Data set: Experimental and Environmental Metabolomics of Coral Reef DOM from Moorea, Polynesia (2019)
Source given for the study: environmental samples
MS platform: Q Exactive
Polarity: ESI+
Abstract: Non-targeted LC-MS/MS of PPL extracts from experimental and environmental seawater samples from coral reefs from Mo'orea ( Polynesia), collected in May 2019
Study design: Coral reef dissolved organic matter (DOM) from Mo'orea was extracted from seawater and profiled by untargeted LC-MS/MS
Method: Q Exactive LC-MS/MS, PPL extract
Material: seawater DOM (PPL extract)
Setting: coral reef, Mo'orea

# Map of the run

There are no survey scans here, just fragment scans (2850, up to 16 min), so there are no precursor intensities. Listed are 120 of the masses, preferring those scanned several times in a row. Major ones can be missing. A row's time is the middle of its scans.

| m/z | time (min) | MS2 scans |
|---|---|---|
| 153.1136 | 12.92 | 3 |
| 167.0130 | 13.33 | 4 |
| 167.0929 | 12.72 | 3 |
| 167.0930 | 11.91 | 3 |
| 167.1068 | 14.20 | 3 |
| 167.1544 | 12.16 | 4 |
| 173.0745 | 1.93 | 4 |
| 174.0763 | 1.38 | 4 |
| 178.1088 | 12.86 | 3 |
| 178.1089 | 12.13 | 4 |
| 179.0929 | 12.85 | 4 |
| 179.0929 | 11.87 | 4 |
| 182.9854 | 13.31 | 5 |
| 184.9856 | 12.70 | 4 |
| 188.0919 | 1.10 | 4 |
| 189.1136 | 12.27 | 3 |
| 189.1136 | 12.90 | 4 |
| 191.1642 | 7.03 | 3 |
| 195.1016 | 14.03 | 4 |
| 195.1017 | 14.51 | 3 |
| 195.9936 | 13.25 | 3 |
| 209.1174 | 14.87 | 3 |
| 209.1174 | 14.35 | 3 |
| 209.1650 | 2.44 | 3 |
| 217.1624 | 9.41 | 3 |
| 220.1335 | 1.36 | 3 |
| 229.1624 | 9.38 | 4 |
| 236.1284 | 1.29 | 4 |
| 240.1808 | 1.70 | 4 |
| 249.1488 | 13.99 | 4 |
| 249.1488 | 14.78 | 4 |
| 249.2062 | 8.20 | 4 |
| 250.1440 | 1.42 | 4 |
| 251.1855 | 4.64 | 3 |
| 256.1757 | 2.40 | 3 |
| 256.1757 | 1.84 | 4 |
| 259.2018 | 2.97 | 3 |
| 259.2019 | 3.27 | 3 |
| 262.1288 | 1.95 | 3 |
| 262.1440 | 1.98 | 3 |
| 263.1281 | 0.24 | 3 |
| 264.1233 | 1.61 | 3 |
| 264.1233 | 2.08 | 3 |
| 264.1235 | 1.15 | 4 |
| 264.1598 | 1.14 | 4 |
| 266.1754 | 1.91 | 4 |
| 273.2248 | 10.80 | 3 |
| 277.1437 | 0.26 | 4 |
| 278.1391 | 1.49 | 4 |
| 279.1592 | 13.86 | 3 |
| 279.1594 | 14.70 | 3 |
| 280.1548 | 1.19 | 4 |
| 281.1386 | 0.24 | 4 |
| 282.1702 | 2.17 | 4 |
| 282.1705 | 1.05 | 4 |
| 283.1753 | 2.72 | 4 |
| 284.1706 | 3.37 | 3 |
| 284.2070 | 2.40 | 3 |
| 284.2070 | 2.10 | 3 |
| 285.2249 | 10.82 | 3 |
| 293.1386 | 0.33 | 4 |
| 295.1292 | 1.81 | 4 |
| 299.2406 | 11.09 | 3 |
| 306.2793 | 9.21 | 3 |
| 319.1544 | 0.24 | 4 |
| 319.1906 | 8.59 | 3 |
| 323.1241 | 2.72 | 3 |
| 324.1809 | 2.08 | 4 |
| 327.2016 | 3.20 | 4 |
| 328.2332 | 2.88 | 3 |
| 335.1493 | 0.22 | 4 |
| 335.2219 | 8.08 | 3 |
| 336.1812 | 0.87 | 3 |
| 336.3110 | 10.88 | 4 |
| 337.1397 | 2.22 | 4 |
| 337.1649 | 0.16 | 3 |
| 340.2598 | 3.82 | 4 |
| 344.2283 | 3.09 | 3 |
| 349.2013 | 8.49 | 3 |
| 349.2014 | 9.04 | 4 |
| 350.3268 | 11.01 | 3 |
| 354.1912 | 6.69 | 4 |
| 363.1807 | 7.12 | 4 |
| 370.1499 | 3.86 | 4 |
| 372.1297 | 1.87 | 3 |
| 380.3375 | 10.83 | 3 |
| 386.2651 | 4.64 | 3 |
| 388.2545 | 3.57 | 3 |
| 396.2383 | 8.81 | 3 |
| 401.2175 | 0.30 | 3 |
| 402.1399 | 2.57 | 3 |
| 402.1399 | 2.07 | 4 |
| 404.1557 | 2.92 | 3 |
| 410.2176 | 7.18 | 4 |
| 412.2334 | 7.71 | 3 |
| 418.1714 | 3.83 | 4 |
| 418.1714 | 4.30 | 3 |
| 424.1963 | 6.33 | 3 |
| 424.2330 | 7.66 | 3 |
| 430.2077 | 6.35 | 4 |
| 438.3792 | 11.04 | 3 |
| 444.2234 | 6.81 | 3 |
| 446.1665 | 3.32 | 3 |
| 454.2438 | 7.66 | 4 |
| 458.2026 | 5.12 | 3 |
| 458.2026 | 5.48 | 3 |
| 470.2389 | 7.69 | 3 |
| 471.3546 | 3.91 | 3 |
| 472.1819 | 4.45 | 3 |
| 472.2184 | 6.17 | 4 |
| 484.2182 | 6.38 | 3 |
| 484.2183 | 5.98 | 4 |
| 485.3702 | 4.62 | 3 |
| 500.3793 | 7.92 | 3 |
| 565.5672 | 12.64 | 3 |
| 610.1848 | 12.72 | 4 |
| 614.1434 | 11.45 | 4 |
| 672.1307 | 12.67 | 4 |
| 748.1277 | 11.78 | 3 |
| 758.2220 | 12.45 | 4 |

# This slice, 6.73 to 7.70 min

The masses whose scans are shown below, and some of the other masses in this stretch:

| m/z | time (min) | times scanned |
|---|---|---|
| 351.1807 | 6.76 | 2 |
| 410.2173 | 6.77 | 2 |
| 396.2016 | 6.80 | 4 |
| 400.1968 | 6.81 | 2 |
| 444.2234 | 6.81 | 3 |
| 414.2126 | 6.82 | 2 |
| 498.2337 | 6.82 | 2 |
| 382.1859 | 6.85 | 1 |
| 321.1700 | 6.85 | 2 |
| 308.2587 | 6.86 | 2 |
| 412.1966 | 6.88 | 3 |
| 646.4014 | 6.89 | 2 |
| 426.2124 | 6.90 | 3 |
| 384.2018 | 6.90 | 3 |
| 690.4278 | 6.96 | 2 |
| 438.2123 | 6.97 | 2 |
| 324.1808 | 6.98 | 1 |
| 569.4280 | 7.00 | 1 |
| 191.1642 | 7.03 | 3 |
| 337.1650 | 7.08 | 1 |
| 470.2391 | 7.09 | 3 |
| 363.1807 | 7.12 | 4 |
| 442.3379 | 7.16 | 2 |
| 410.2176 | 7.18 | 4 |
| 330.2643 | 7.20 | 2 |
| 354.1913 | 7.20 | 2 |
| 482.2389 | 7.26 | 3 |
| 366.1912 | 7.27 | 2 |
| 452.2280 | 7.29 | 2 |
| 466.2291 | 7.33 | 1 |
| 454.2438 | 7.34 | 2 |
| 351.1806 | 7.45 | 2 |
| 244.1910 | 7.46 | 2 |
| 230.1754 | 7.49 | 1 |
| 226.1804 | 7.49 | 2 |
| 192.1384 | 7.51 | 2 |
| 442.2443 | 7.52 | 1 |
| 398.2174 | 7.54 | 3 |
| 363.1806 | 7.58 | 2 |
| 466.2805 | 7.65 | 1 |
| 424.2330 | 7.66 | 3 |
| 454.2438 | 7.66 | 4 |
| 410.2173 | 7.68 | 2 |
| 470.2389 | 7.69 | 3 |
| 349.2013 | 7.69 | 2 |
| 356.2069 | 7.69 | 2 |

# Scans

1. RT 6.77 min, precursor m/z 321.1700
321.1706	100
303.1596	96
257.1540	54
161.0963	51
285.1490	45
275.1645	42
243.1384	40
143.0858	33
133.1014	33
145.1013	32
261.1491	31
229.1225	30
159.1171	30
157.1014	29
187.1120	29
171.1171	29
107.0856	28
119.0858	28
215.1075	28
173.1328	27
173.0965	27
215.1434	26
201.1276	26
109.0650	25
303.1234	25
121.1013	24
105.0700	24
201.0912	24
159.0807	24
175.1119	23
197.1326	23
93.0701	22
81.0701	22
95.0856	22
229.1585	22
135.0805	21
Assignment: Ion formula C18H25O5+; adduct and structure open. Estimated probability 1.00.
Annotated peaks:
- 81.0701 C6H9+
- 93.0701 C7H9+
- 95.0856 C7H11+
- 105.0700 C8H9+
- 107.0856 C8H11+
- 109.0650 C7H9O+
- 119.0858 C9H11+
- 121.1013 C9H13+
- 133.1014 C10H13+
- 135.0805 C9H11O+
- 143.0858 C11H11+
- 145.1013 C11H13+
- 157.1014 C12H13+
- 159.0807 C11H11O+
- 159.1171 C12H15+
- 161.0963 C11H13O+
- 171.1171 C13H15+
- 173.0965 C12H13O+
- 173.1328 C13H17+
- 175.1119 C12H15O+
- 187.1120 C13H15O+
- 197.1326 C15H17+
- 201.0912 C13H13O2+
- 201.1276 C14H17O+
- 215.1075 C14H15O2+
- 215.1434 C15H19O+
- 229.1225 C15H17O2+ loss of C3H8O3
- 229.1585 C16H21O+ loss of C2H4O4
- 243.1384 C16H19O2+ loss of C2H6O3
- 257.1540 C17H21O2+ loss of CH2O2 + H2O
- 261.1491 C16H21O3+ loss of C2H4O2
- 275.1645 C17H23O3+ loss of CH2O2
- 285.1490 C18H21O3+ loss of 2 H2O
- 303.1596 C18H23O4+ loss of H2O
- 321.1706 C18H25O5+ (precursor)

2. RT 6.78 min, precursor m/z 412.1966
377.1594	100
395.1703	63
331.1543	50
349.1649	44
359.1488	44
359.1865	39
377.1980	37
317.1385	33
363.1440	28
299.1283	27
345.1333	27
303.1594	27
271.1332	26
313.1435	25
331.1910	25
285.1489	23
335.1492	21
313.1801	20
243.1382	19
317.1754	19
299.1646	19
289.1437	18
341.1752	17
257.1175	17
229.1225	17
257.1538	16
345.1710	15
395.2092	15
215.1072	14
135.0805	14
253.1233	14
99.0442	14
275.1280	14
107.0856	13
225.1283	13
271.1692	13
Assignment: Likely formula C20H26O8 ([M+NH4]+, ion C20H30NO8+). Estimated probability 0.99.
Annotated peaks:
- 99.0442 C5H7O2+
- 107.0856 C8H11+
- 135.0805 C9H11O+
- 215.1072 C14H15O2+
- 225.1283 C16H17O+
- 229.1225 C15H17O2+
- 243.1382 C16H19O2+
- 253.1233 C17H17O2+
- 257.1538 C17H21O2+
- 271.1332 C17H19O3+
- 271.1692 C18H23O2+
- 275.1280 C16H19O4+
- 285.1489 C18H21O3+
- 289.1437 C17H21O4+
- 299.1283 C18H19O4+
- 299.1646 C19H23O3+
- 303.1594 C18H23O4+
- 313.1435 C19H21O4+
- 317.1385 C18H21O5+
- 317.1754 C19H25O4+ loss of CH5NO4
- 331.1543 C19H23O5+
- 335.1492 C18H23O6+ loss of C2H7NO2
- 345.1333 C19H21O6+
- 349.1649 C19H25O6+ loss of CH5NO2
- 359.1488 C20H23O6+ loss of 2 H2O + NH3
- 363.1440 C19H23O7+
- 377.1594 C20H25O7+ loss of H2O + NH3
- 395.1703 C20H27O8+ loss of NH3

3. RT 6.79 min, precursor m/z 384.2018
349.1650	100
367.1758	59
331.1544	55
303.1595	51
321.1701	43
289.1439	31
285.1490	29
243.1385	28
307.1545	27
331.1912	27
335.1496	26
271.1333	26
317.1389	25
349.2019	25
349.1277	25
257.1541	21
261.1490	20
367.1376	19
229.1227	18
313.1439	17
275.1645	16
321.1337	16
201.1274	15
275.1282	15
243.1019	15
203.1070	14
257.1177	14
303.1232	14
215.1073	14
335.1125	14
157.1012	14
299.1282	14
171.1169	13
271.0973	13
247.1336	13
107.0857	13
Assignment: Likely formula C19H26O7 ([M+NH4]+, ion C19H30NO7+). Estimated probability 0.98.
Annotated peaks:
- 107.0857 C8H11+
- 157.1012 C12H13+
- 171.1169 C13H15+
- 201.1274 C14H17O+
- 203.1070 C13H15O2+
- 243.1385 C16H19O2+
- 247.1336 C15H19O3+
- 257.1177 C16H17O3+
- 257.1541 C17H21O2+
- 261.1490 C16H21O3+
- 271.0973 C16H15O4+
- 271.1333 C17H19O3+
- 275.1282 C16H19O4+
- 275.1645 C17H23O3+
- 285.1490 C18H21O3+
- 289.1439 C17H21O4+
- 299.1282 C18H19O4+
- 303.1232 C17H19O5+
- 303.1595 C18H23O4+
- 307.1545 C17H23O5+ loss of C2H7NO2
- 313.1439 C19H21O4+
- 317.1389 C18H21O5+
- 321.1337 C17H21O6+
- 321.1701 C18H25O5+ loss of CH5NO2
- 331.1544 C19H23O5+ loss of 2 H2O + NH3
- 335.1496 C18H23O6+
- 349.1650 C19H25O6+ loss of H2O + NH3
- 367.1758 C19H27O7+ loss of NH3

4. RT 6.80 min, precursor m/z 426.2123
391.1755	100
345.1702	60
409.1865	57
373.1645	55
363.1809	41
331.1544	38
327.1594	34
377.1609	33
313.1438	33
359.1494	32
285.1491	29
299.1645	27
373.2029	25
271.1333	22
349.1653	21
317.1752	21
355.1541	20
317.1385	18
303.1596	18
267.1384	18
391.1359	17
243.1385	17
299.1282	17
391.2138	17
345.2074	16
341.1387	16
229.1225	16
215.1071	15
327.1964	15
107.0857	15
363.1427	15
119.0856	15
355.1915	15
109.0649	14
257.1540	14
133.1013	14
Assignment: Likely formula C21H28O8 ([M+NH4]+, ion C21H32NO8+). Estimated probability 0.97.
Annotated peaks:
- 107.0857 C8H11+
- 109.0649 C7H9O+
- 119.0856 C9H11+
- 133.1013 C10H13+
- 215.1071 C14H15O2+
- 229.1225 C15H17O2+
- 243.1385 C16H19O2+
- 257.1540 C17H21O2+
- 267.1384 C18H19O2+
- 285.1491 C18H21O3+
- 299.1282 C18H19O4+
- 299.1645 C19H23O3+
- 303.1596 C18H23O4+
- 313.1438 C19H21O4+
- 317.1385 C18H21O5+
- 317.1752 C19H25O4+
- 327.1594 C20H23O4+
- 331.1544 C19H23O5+
- 341.1387 C20H21O5+
- 345.1702 C20H25O5+
- 349.1653 C19H25O6+ loss of C2H7NO2
- 355.1541 C21H23O5+
- 359.1494 C20H23O6+
- 363.1809 C20H27O6+ loss of CH5NO2
- 373.1645 C21H25O6+ loss of 2 H2O + NH3
- 377.1609 C20H25O7+
- 391.1755 C21H27O7+ loss of H2O + NH3
- 409.1865 C21H29O8+ loss of NH3

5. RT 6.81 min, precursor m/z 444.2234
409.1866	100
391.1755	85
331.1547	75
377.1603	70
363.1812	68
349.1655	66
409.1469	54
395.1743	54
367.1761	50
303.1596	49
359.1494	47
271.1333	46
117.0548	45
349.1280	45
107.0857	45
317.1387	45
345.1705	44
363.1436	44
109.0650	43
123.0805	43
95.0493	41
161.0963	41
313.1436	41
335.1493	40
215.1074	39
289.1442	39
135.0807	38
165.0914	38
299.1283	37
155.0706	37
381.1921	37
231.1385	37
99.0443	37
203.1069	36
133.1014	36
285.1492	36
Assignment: Likely formula C21H30O9 ([M+NH4]+, ion C21H34NO9+). Estimated probability 0.97.
Annotated peaks:
- 95.0493 C6H7O+
- 99.0443 C5H7O2+
- 107.0857 C8H11+
- 109.0650 C7H9O+
- 117.0548 C5H9O3+
- 123.0805 C8H11O+
- 133.1014 C10H13+
- 135.0807 C9H11O+
- 155.0706 C8H11O3+
- 161.0963 C11H13O+
- 165.0914 C10H13O2+
- 203.1069 C13H15O2+
- 215.1074 C14H15O2+
- 231.1385 C15H19O2+
- 285.1492 C18H21O3+
- 299.1283 C18H19O4+
- 303.1596 C18H23O4+
- 313.1436 C19H21O4+
- 317.1387 C18H21O5+
- 331.1547 C19H23O5+
- 335.1493 C18H23O6+
- 345.1705 C20H25O5+
- 349.1280 C18H21O7+
- 349.1655 C19H25O6+
- 359.1494 C20H23O6+
- 363.1436 C19H23O7+
- 363.1812 C20H27O6+
- 367.1761 C19H27O7+ loss of C2H7NO2
- 377.1603 C20H25O7+
- 381.1921 C20H29O7+ loss of CH5NO2
- 391.1755 C21H27O7+ loss of 2 H2O + NH3
- 409.1866 C21H29O8+ loss of H2O + NH3

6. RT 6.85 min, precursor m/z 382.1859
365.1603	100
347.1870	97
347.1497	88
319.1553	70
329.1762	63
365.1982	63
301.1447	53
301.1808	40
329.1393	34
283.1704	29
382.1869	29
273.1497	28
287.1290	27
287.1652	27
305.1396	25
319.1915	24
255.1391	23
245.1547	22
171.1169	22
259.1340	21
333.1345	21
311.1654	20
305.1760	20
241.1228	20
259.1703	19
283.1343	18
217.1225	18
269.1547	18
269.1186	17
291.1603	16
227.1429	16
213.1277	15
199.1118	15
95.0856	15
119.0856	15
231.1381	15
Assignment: Likely formula C19H24O7 ([M+NH4]+, ion C19H28NO7+). Estimated probability 0.95.
Annotated peaks:
- 95.0856 C7H11+
- 119.0856 C9H11+
- 171.1169 C13H15+
- 199.1118 C14H15O+
- 213.1277 C15H17O+
- 217.1225 C14H17O2+
- 227.1429 C16H19O+
- 231.1381 C15H19O2+
- 241.1228 C16H17O2+
- 245.1547 C16H21O2+
- 255.1391 C17H19O2+
- 259.1340 C16H19O3+
- 259.1703 C17H23O2+
- 269.1547 C18H21O2+
- 273.1497 C17H21O3+
- 287.1290 C17H19O4+
- 287.1652 C18H23O3+ loss of CH5NO4
- 291.1603 C17H23O4+ loss of C2H5NO3
- 301.1447 C18H21O4+
- 305.1396 C17H21O5+ loss of C2H7NO2
- 305.1760 C18H25O4+ loss of CH3NO3
- 319.1553 C18H23O5+ loss of CH5NO2
- 329.1393 C19H21O5+ loss of 2 H2O + NH3
- 333.1345 C18H21O6+
- 347.1497 C19H23O6+ loss of H2O + NH3
- 365.1603 C19H25O7+ loss of NH3
- 382.1869 C19H28NO7+ (precursor)

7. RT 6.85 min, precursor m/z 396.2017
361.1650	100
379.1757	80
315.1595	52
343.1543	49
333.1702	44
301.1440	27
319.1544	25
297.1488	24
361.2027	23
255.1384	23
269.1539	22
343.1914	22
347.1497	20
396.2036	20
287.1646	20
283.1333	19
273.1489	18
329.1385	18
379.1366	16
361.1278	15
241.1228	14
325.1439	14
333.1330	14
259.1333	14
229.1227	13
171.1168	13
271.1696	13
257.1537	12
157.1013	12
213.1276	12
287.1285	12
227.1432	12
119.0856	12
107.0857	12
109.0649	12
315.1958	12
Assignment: Likely formula C20H26O7 ([M+NH4]+, ion C20H30NO7+). Estimated probability 0.98.
Annotated peaks:
- 107.0857 C8H11+
- 109.0649 C7H9O+
- 119.0856 C9H11+
- 157.1013 C12H13+
- 171.1168 C13H15+
- 213.1276 C15H17O+
- 227.1432 C16H19O+
- 229.1227 C15H17O2+
- 255.1384 C17H19O2+
- 257.1537 C17H21O2+
- 259.1333 C16H19O3+
- 269.1539 C18H21O2+
- 271.1696 C18H23O2+
- 273.1489 C17H21O3+
- 283.1333 C18H19O3+
- 287.1285 C17H19O4+
- 287.1646 C18H23O3+
- 297.1488 C19H21O3+
- 301.1440 C18H21O4+
- 315.1595 C19H23O4+
- 319.1544 C18H23O5+ loss of C2H7NO2
- 325.1439 C20H21O4+
- 329.1385 C19H21O5+
- 333.1330 C18H21O6+
- 333.1702 C19H25O5+ loss of CH5NO2
- 343.1543 C20H23O5+ loss of 2 H2O + NH3
- 347.1497 C19H23O6+
- 361.1650 C20H25O6+ loss of H2O + NH3
- 379.1757 C20H27O7+ loss of NH3
- 396.2036 C20H30NO7+ (precursor)

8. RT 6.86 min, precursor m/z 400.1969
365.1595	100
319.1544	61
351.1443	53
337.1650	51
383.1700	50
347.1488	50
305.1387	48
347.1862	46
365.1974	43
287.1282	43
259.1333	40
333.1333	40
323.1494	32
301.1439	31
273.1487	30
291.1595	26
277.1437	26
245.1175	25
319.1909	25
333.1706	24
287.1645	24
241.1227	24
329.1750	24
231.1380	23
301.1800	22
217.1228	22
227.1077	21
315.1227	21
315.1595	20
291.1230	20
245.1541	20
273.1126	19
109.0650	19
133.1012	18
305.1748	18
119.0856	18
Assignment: Likely formula C19H26O8 ([M+NH4]+, ion C19H30NO8+). Estimated probability 0.96.
Annotated peaks:
- 109.0650 C7H9O+
- 119.0856 C9H11+
- 133.1012 C10H13+
- 217.1228 C14H17O2+
- 231.1380 C15H19O2+
- 241.1227 C16H17O2+
- 245.1541 C16H21O2+
- 259.1333 C16H19O3+
- 273.1126 C16H17O4+
- 273.1487 C17H21O3+
- 277.1437 C16H21O4+
- 287.1282 C17H19O4+
- 287.1645 C18H23O3+
- 291.1230 C16H19O5+
- 291.1595 C17H23O4+
- 301.1439 C18H21O4+
- 305.1387 C17H21O5+
- 305.1748 C18H25O4+ loss of CH5NO4
- 315.1227 C18H19O5+
- 319.1544 C18H23O5+
- 323.1494 C17H23O6+ loss of C2H7NO2
- 333.1333 C18H21O6+
- 337.1650 C18H25O6+ loss of CH5NO2
- 347.1488 C19H23O6+ loss of 2 H2O + NH3
- 351.1443 C18H23O7+
- 365.1595 C19H25O7+ loss of H2O + NH3
- 383.1700 C19H27O8+ loss of NH3

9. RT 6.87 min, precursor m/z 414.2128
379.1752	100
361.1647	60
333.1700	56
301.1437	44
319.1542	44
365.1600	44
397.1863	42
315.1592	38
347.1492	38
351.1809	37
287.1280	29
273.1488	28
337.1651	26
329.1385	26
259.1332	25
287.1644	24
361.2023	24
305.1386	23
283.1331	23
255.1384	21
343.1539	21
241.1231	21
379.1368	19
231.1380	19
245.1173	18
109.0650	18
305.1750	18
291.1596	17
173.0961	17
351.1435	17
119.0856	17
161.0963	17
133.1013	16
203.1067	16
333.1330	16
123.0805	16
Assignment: Likely formula C20H28O8 ([M+NH4]+, ion C20H32NO8+). Estimated probability 0.95.
Annotated peaks:
- 109.0650 C7H9O+
- 119.0856 C9H11+
- 123.0805 C8H11O+
- 133.1013 C10H13+
- 161.0963 C11H13O+
- 173.0961 C12H13O+
- 203.1067 C13H15O2+
- 231.1380 C15H19O2+
- 255.1384 C17H19O2+
- 273.1488 C17H21O3+
- 283.1331 C18H19O3+
- 287.1280 C17H19O4+
- 287.1644 C18H23O3+
- 291.1596 C17H23O4+
- 301.1437 C18H21O4+
- 305.1386 C17H21O5+
- 305.1750 C18H25O4+
- 315.1592 C19H23O4+
- 319.1542 C18H23O5+
- 329.1385 C19H21O5+
- 333.1330 C18H21O6+
- 333.1700 C19H25O5+
- 337.1651 C18H25O6+ loss of C2H7NO2
- 343.1539 C20H23O5+
- 347.1492 C19H23O6+
- 351.1435 C18H23O7+
- 351.1809 C19H27O6+ loss of CH5NO2
- 361.1647 C20H25O6+ loss of 2 H2O + NH3
- 365.1600 C19H25O7+
- 379.1752 C20H27O7+ loss of H2O + NH3
- 397.1863 C20H29O8+ loss of NH3

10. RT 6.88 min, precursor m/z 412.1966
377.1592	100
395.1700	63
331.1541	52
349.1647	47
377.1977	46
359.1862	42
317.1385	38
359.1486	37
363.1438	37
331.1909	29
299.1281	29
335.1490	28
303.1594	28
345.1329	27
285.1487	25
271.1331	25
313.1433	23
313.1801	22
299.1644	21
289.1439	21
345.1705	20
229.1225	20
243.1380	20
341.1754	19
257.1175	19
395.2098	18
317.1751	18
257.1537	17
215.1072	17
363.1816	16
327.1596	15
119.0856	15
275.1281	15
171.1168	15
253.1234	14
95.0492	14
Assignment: Likely formula C20H26O8 ([M+NH4]+, ion C20H30NO8+). Estimated probability 0.99.
Annotated peaks:
- 95.0492 C6H7O+
- 119.0856 C9H11+
- 171.1168 C13H15+
- 215.1072 C14H15O2+
- 229.1225 C15H17O2+
- 243.1380 C16H19O2+
- 253.1234 C17H17O2+
- 257.1537 C17H21O2+
- 271.1331 C17H19O3+
- 275.1281 C16H19O4+
- 285.1487 C18H21O3+
- 289.1439 C17H21O4+
- 299.1281 C18H19O4+
- 299.1644 C19H23O3+
- 303.1594 C18H23O4+
- 313.1433 C19H21O4+
- 317.1385 C18H21O5+
- 317.1751 C19H25O4+ loss of CH5NO4
- 331.1541 C19H23O5+
- 335.1490 C18H23O6+ loss of C2H7NO2
- 345.1329 C19H21O6+
- 349.1647 C19H25O6+ loss of CH5NO2
- 359.1486 C20H23O6+ loss of 2 H2O + NH3
- 363.1438 C19H23O7+
- 377.1592 C20H25O7+ loss of H2O + NH3
- 395.1700 C20H27O8+ loss of NH3

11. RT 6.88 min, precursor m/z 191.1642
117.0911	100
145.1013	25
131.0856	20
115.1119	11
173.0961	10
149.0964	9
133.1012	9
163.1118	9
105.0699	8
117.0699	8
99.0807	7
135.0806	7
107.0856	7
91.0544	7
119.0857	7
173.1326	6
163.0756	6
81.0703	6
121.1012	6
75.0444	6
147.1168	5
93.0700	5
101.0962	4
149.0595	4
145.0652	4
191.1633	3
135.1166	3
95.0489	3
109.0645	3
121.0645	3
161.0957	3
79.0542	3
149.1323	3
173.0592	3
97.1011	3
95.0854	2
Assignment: Likely formula C10H22O3 ([M+H]+, ion C10H23O3+). Estimated probability 0.94.
Annotated peaks:
- 75.0444 C3H7O2+
- 81.0703 C6H9+
- 93.0700 C7H9+
- 99.0807 C6H11O+
- 101.0962 C6H13O+ loss of C4H10O2
- 107.0856 C8H11+
- 115.1119 C7H15O+ loss of C3H8O2
- 117.0911 C6H13O2+ loss of C4H10O
- 121.1012 C9H13+
- 191.1633 C10H23O3+ (precursor)

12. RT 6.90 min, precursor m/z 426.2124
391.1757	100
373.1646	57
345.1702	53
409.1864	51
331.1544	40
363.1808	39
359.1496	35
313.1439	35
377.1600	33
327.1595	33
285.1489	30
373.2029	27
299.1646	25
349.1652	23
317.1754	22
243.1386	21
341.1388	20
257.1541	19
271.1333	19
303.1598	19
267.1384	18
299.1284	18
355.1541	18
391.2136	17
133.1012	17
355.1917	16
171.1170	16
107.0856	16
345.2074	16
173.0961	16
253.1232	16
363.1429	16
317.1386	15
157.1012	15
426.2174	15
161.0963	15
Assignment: Likely formula C21H28O8 ([M+NH4]+, ion C21H32NO8+). Estimated probability 0.98.
Annotated peaks:
- 107.0856 C8H11+
- 133.1012 C10H13+
- 157.1012 C12H13+
- 161.0963 C11H13O+
- 171.1170 C13H15+
- 173.0961 C12H13O+
- 243.1386 C16H19O2+
- 257.1541 C17H21O2+
- 267.1384 C18H19O2+
- 285.1489 C18H21O3+
- 299.1284 C18H19O4+
- 299.1646 C19H23O3+
- 303.1598 C18H23O4+
- 313.1439 C19H21O4+
- 317.1386 C18H21O5+
- 317.1754 C19H25O4+
- 327.1595 C20H23O4+
- 331.1544 C19H23O5+
- 341.1388 C20H21O5+
- 345.1702 C20H25O5+
- 349.1652 C19H25O6+ loss of C2H7NO2
- 355.1541 C21H23O5+
- 359.1496 C20H23O6+
- 363.1808 C20H27O6+ loss of CH5NO2
- 373.1646 C21H25O6+ loss of 2 H2O + NH3
- 377.1600 C20H25O7+
- 391.1757 C21H27O7+ loss of H2O + NH3
- 409.1864 C21H29O8+ loss of NH3
- 426.2174 C21H32NO8+ (precursor)

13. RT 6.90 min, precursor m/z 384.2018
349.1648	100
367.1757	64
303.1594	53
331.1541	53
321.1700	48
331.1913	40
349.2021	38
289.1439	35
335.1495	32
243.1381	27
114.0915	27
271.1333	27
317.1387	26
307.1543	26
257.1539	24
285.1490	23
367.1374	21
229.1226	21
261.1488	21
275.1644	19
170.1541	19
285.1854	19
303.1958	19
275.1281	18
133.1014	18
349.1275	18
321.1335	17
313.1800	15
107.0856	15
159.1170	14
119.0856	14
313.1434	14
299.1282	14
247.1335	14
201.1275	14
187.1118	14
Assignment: Ion formula C19H30NO7+; adduct and structure open. Estimated probability 1.00.
Annotated peaks:
- 107.0856 C8H11+
- 119.0856 C9H11+
- 133.1014 C10H13+
- 159.1170 C12H15+
- 170.1541 C10H20NO+
- 187.1118 C13H15O+
- 201.1275 C14H17O+
- 243.1381 C16H19O2+
- 247.1335 C15H19O3+
- 257.1539 C17H21O2+
- 261.1488 C16H21O3+
- 271.1333 C17H19O3+
- 275.1281 C16H19O4+
- 275.1644 C17H23O3+
- 285.1490 C18H21O3+
- 289.1439 C17H21O4+
- 299.1282 C18H19O4+
- 303.1594 C18H23O4+
- 307.1543 C17H23O5+ loss of C2H7NO2
- 313.1434 C19H21O4+
- 317.1387 C18H21O5+
- 321.1335 C17H21O6+
- 321.1700 C18H25O5+ loss of CH5NO2
- 331.1541 C19H23O5+ loss of 2 H2O + NH3
- 335.1495 C18H23O6+
- 349.1648 C19H25O6+ loss of H2O + NH3
- 367.1757 C19H27O7+ loss of NH3

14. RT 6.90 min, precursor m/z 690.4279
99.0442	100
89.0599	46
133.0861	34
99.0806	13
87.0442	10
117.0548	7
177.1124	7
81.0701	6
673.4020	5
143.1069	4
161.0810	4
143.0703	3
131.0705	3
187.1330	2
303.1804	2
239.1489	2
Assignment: Likely formula C31H60O15 ([M+NH4]+, ion C31H64NO15+). Estimated probability 0.99. Likely class: Organooxygen compounds.
Annotated peaks:
- 81.0701 C6H9+
- 87.0442 C4H7O2+
- 89.0599 C4H9O2+
- 99.0442 C5H7O2+
- 99.0806 C6H11O+
- 117.0548 C5H9O3+
- 133.0861 C6H13O3+
- 143.1069 C8H15O2+
- 177.1124 C8H17O4+
- 673.4020 C31H61O15+ loss of NH3
Structure candidates for C31H60O15 [M+NH4]+, most likely first:
- 0.19 C#CCOCCOCCOCCOCCOCCOCCOCCOCCOCCOCCOCCOCCOCCOCCO
- 0.06 C=CC(=O)OCCOCCOCCOCCOCCOCCOCCOCCOCCOCCOCCOCCOCCOCC
- 0.75 not listed

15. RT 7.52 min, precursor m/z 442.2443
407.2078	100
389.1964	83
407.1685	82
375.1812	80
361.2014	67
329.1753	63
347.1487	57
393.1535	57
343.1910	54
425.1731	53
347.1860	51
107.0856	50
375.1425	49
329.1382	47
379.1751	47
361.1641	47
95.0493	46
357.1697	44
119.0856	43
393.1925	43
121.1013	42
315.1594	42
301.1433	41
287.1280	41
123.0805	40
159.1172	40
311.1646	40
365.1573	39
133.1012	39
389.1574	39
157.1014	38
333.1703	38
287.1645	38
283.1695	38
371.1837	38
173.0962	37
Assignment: Likely formula C22H32O8 ([M+NH4]+, ion C22H36NO8+). Estimated probability 0.96.
Annotated peaks:
- 95.0493 C6H7O+
- 107.0856 C8H11+
- 119.0856 C9H11+
- 121.1013 C9H13+
- 123.0805 C8H11O+
- 133.1012 C10H13+
- 157.1014 C12H13+
- 159.1172 C12H15+
- 173.0962 C12H13O+
- 283.1695 C19H23O2+
- 311.1646 C20H23O3+
- 315.1594 C19H23O4+
- 329.1382 C19H21O5+
- 329.1753 C20H25O4+
- 333.1703 C19H25O5+
- 343.1910 C21H27O4+
- 347.1487 C19H23O6+
- 347.1860 C20H27O5+
- 357.1697 C21H25O5+
- 361.1641 C20H25O6+
- 361.2014 C21H29O5+
- 375.1812 C21H27O6+
- 379.1751 C20H27O7+
- 389.1964 C22H29O6+ loss of 2 H2O + NH3
- 407.2078 C22H31O7+ loss of H2O + NH3

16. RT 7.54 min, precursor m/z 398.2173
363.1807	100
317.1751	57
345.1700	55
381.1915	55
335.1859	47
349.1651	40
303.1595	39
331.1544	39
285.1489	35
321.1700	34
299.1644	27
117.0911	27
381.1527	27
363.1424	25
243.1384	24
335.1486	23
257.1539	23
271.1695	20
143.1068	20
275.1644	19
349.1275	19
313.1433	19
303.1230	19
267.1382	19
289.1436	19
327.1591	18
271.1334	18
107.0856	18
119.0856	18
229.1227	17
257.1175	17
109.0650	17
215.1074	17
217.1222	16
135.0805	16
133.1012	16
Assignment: Likely formula C20H28O7 ([M+NH4]+, ion C20H32NO7+). Estimated probability 0.95.
Annotated peaks:
- 107.0856 C8H11+
- 109.0650 C7H9O+
- 117.0911 C6H13O2+
- 119.0856 C9H11+
- 133.1012 C10H13+
- 135.0805 C9H11O+
- 143.1068 C8H15O2+
- 215.1074 C14H15O2+
- 217.1222 C14H17O2+
- 257.1539 C17H21O2+
- 267.1382 C18H19O2+
- 271.1334 C17H19O3+
- 271.1695 C18H23O2+
- 275.1644 C17H23O3+
- 285.1489 C18H21O3+
- 289.1436 C17H21O4+
- 299.1644 C19H23O3+
- 303.1230 C17H19O5+
- 303.1595 C18H23O4+
- 313.1433 C19H21O4+
- 317.1751 C19H25O4+
- 321.1700 C18H25O5+ loss of C2H7NO2
- 327.1591 C20H23O4+
- 331.1544 C19H23O5+
- 335.1486 C18H23O6+
- 335.1859 C19H27O5+ loss of CH5NO2
- 345.1700 C20H25O5+ loss of 2 H2O + NH3
- 349.1651 C19H25O6+
- 363.1807 C20H27O6+ loss of H2O + NH3
- 381.1915 C20H29O7+ loss of NH3

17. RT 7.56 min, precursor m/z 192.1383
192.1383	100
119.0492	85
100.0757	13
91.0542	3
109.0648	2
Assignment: DEET, CCN(CC)C(=O)c1cccc(C)c1 or a close isomer (C12H17NO, [M+H]+). Estimated probability 0.95. Likely class: Benzene and substituted derivatives.
Annotated peaks:
- 100.0757 C5H10NO+ loss of C7H8
- 119.0492 C8H7O+ loss of C4H11N
- 192.1383 C12H18NO+ (precursor)
Structure candidates for C12H17NO [M+H]+, most likely first:
- 0.47 DEET, CCN(CC)C(=O)c1cccc(C)c1
- 0.53 not listed

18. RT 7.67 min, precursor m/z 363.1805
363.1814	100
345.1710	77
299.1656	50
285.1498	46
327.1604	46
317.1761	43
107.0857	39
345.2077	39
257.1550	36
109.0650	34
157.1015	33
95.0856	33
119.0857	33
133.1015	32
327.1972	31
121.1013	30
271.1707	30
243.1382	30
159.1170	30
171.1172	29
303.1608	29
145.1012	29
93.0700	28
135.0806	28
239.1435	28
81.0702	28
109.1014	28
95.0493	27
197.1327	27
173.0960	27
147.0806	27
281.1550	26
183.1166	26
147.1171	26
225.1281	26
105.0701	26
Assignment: Likely formula C20H26O6 ([M+H]+, ion C20H27O6+). Estimated probability 0.92.
Annotated peaks:
- 81.0702 C6H9+
- 93.0700 C7H9+
- 95.0493 C6H7O+
- 95.0856 C7H11+
- 105.0701 C8H9+
- 107.0857 C8H11+
- 109.0650 C7H9O+
- 109.1014 C8H13+
- 119.0857 C9H11+
- 121.1013 C9H13+
- 133.1015 C10H13+
- 135.0806 C9H11O+
- 145.1012 C11H13+
- 147.0806 C10H11O+
- 147.1171 C11H15+
- 157.1015 C12H13+
- 159.1170 C12H15+
- 171.1172 C13H15+
- 173.0960 C12H13O+
- 183.1166 C14H15+
- 197.1327 C15H17+
- 225.1281 C16H17O+
- 239.1435 C17H19O+
- 243.1382 C16H19O2+
- 285.1498 C18H21O3+ loss of C2H6O3
- 327.1604 C20H23O4+ loss of 2 H2O
- 345.1710 C20H25O5+ loss of H2O
- 363.1814 C20H27O6+ (precursor)

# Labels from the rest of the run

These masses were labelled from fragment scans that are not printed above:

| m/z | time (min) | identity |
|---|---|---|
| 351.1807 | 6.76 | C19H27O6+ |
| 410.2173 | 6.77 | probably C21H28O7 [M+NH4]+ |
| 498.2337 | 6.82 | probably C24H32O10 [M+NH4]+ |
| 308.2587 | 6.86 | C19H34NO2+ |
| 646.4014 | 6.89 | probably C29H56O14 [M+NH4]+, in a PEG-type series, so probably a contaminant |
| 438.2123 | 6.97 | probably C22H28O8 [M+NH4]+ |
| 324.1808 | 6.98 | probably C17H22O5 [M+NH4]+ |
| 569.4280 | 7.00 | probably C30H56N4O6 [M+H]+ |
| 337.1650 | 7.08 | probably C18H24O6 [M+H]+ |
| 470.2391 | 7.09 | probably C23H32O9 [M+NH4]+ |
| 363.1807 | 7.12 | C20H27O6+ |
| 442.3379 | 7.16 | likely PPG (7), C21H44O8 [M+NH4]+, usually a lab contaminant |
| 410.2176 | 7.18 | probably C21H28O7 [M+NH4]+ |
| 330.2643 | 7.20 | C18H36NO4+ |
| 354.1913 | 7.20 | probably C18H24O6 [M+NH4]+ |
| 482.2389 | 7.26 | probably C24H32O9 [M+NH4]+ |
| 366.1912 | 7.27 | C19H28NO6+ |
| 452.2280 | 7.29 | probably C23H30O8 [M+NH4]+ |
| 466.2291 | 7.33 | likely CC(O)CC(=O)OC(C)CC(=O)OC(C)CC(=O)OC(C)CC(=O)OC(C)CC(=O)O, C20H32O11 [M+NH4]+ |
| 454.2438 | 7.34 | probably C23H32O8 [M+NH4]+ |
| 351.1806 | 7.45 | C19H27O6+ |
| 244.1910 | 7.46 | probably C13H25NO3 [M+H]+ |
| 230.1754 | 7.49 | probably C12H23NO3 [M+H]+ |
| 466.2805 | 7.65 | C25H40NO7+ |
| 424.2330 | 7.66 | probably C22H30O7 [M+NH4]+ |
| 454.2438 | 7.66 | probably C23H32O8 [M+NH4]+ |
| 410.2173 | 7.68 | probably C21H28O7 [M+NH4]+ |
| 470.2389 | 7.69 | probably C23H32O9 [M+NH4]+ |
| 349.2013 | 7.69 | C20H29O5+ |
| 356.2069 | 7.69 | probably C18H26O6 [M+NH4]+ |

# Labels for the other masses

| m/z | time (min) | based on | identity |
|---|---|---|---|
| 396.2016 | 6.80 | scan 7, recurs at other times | probably C20H26O7 [M+NH4]+ (perhaps background, or a peak's tail) |
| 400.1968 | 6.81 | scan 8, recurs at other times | probably C19H26O8 [M+NH4]+ (perhaps background, or a peak's tail) |
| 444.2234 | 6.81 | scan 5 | probably C21H30O9 [M+NH4]+ |
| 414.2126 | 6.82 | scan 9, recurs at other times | probably C20H28O8 [M+NH4]+ (perhaps background, or a peak's tail) |
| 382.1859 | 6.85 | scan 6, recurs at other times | probably C19H24O7 [M+NH4]+ (perhaps background, or a peak's tail) |
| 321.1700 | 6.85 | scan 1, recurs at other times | C18H25O5+ (perhaps background, or a peak's tail) |
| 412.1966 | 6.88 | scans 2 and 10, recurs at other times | probably C20H26O8 [M+NH4]+ (perhaps background, or a peak's tail) |
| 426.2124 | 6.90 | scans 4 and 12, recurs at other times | probably C21H28O8 [M+NH4]+ (perhaps background, or a peak's tail) |
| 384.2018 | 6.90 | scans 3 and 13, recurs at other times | probably C19H26O7 [M+NH4]+ (perhaps background, or a peak's tail) |
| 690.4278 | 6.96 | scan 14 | probably C31H60O15 [M+NH4]+, in a PEG-type series, so probably a contaminant |
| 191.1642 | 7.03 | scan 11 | probably C10H22O3 [M+H]+ |
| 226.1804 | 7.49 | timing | probably [M+H-H2O]+ of the molecule that gives 244.1910 (C13H25NO3) |
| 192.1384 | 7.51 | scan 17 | DEET or an isomer, C12H17NO [M+H]+ |
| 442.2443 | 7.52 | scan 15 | probably C22H32O8 [M+NH4]+ |
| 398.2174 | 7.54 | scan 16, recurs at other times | probably C20H28O7 [M+NH4]+ (perhaps background, or a peak's tail) |
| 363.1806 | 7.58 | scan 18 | probably C20H26O6 [M+H]+ |

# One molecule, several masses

- At 7.46 min, 2 masses probably come from one molecule, C13H25NO3: 244.1910 [M+H]+ and 226.1804 [M+H-H2O]+.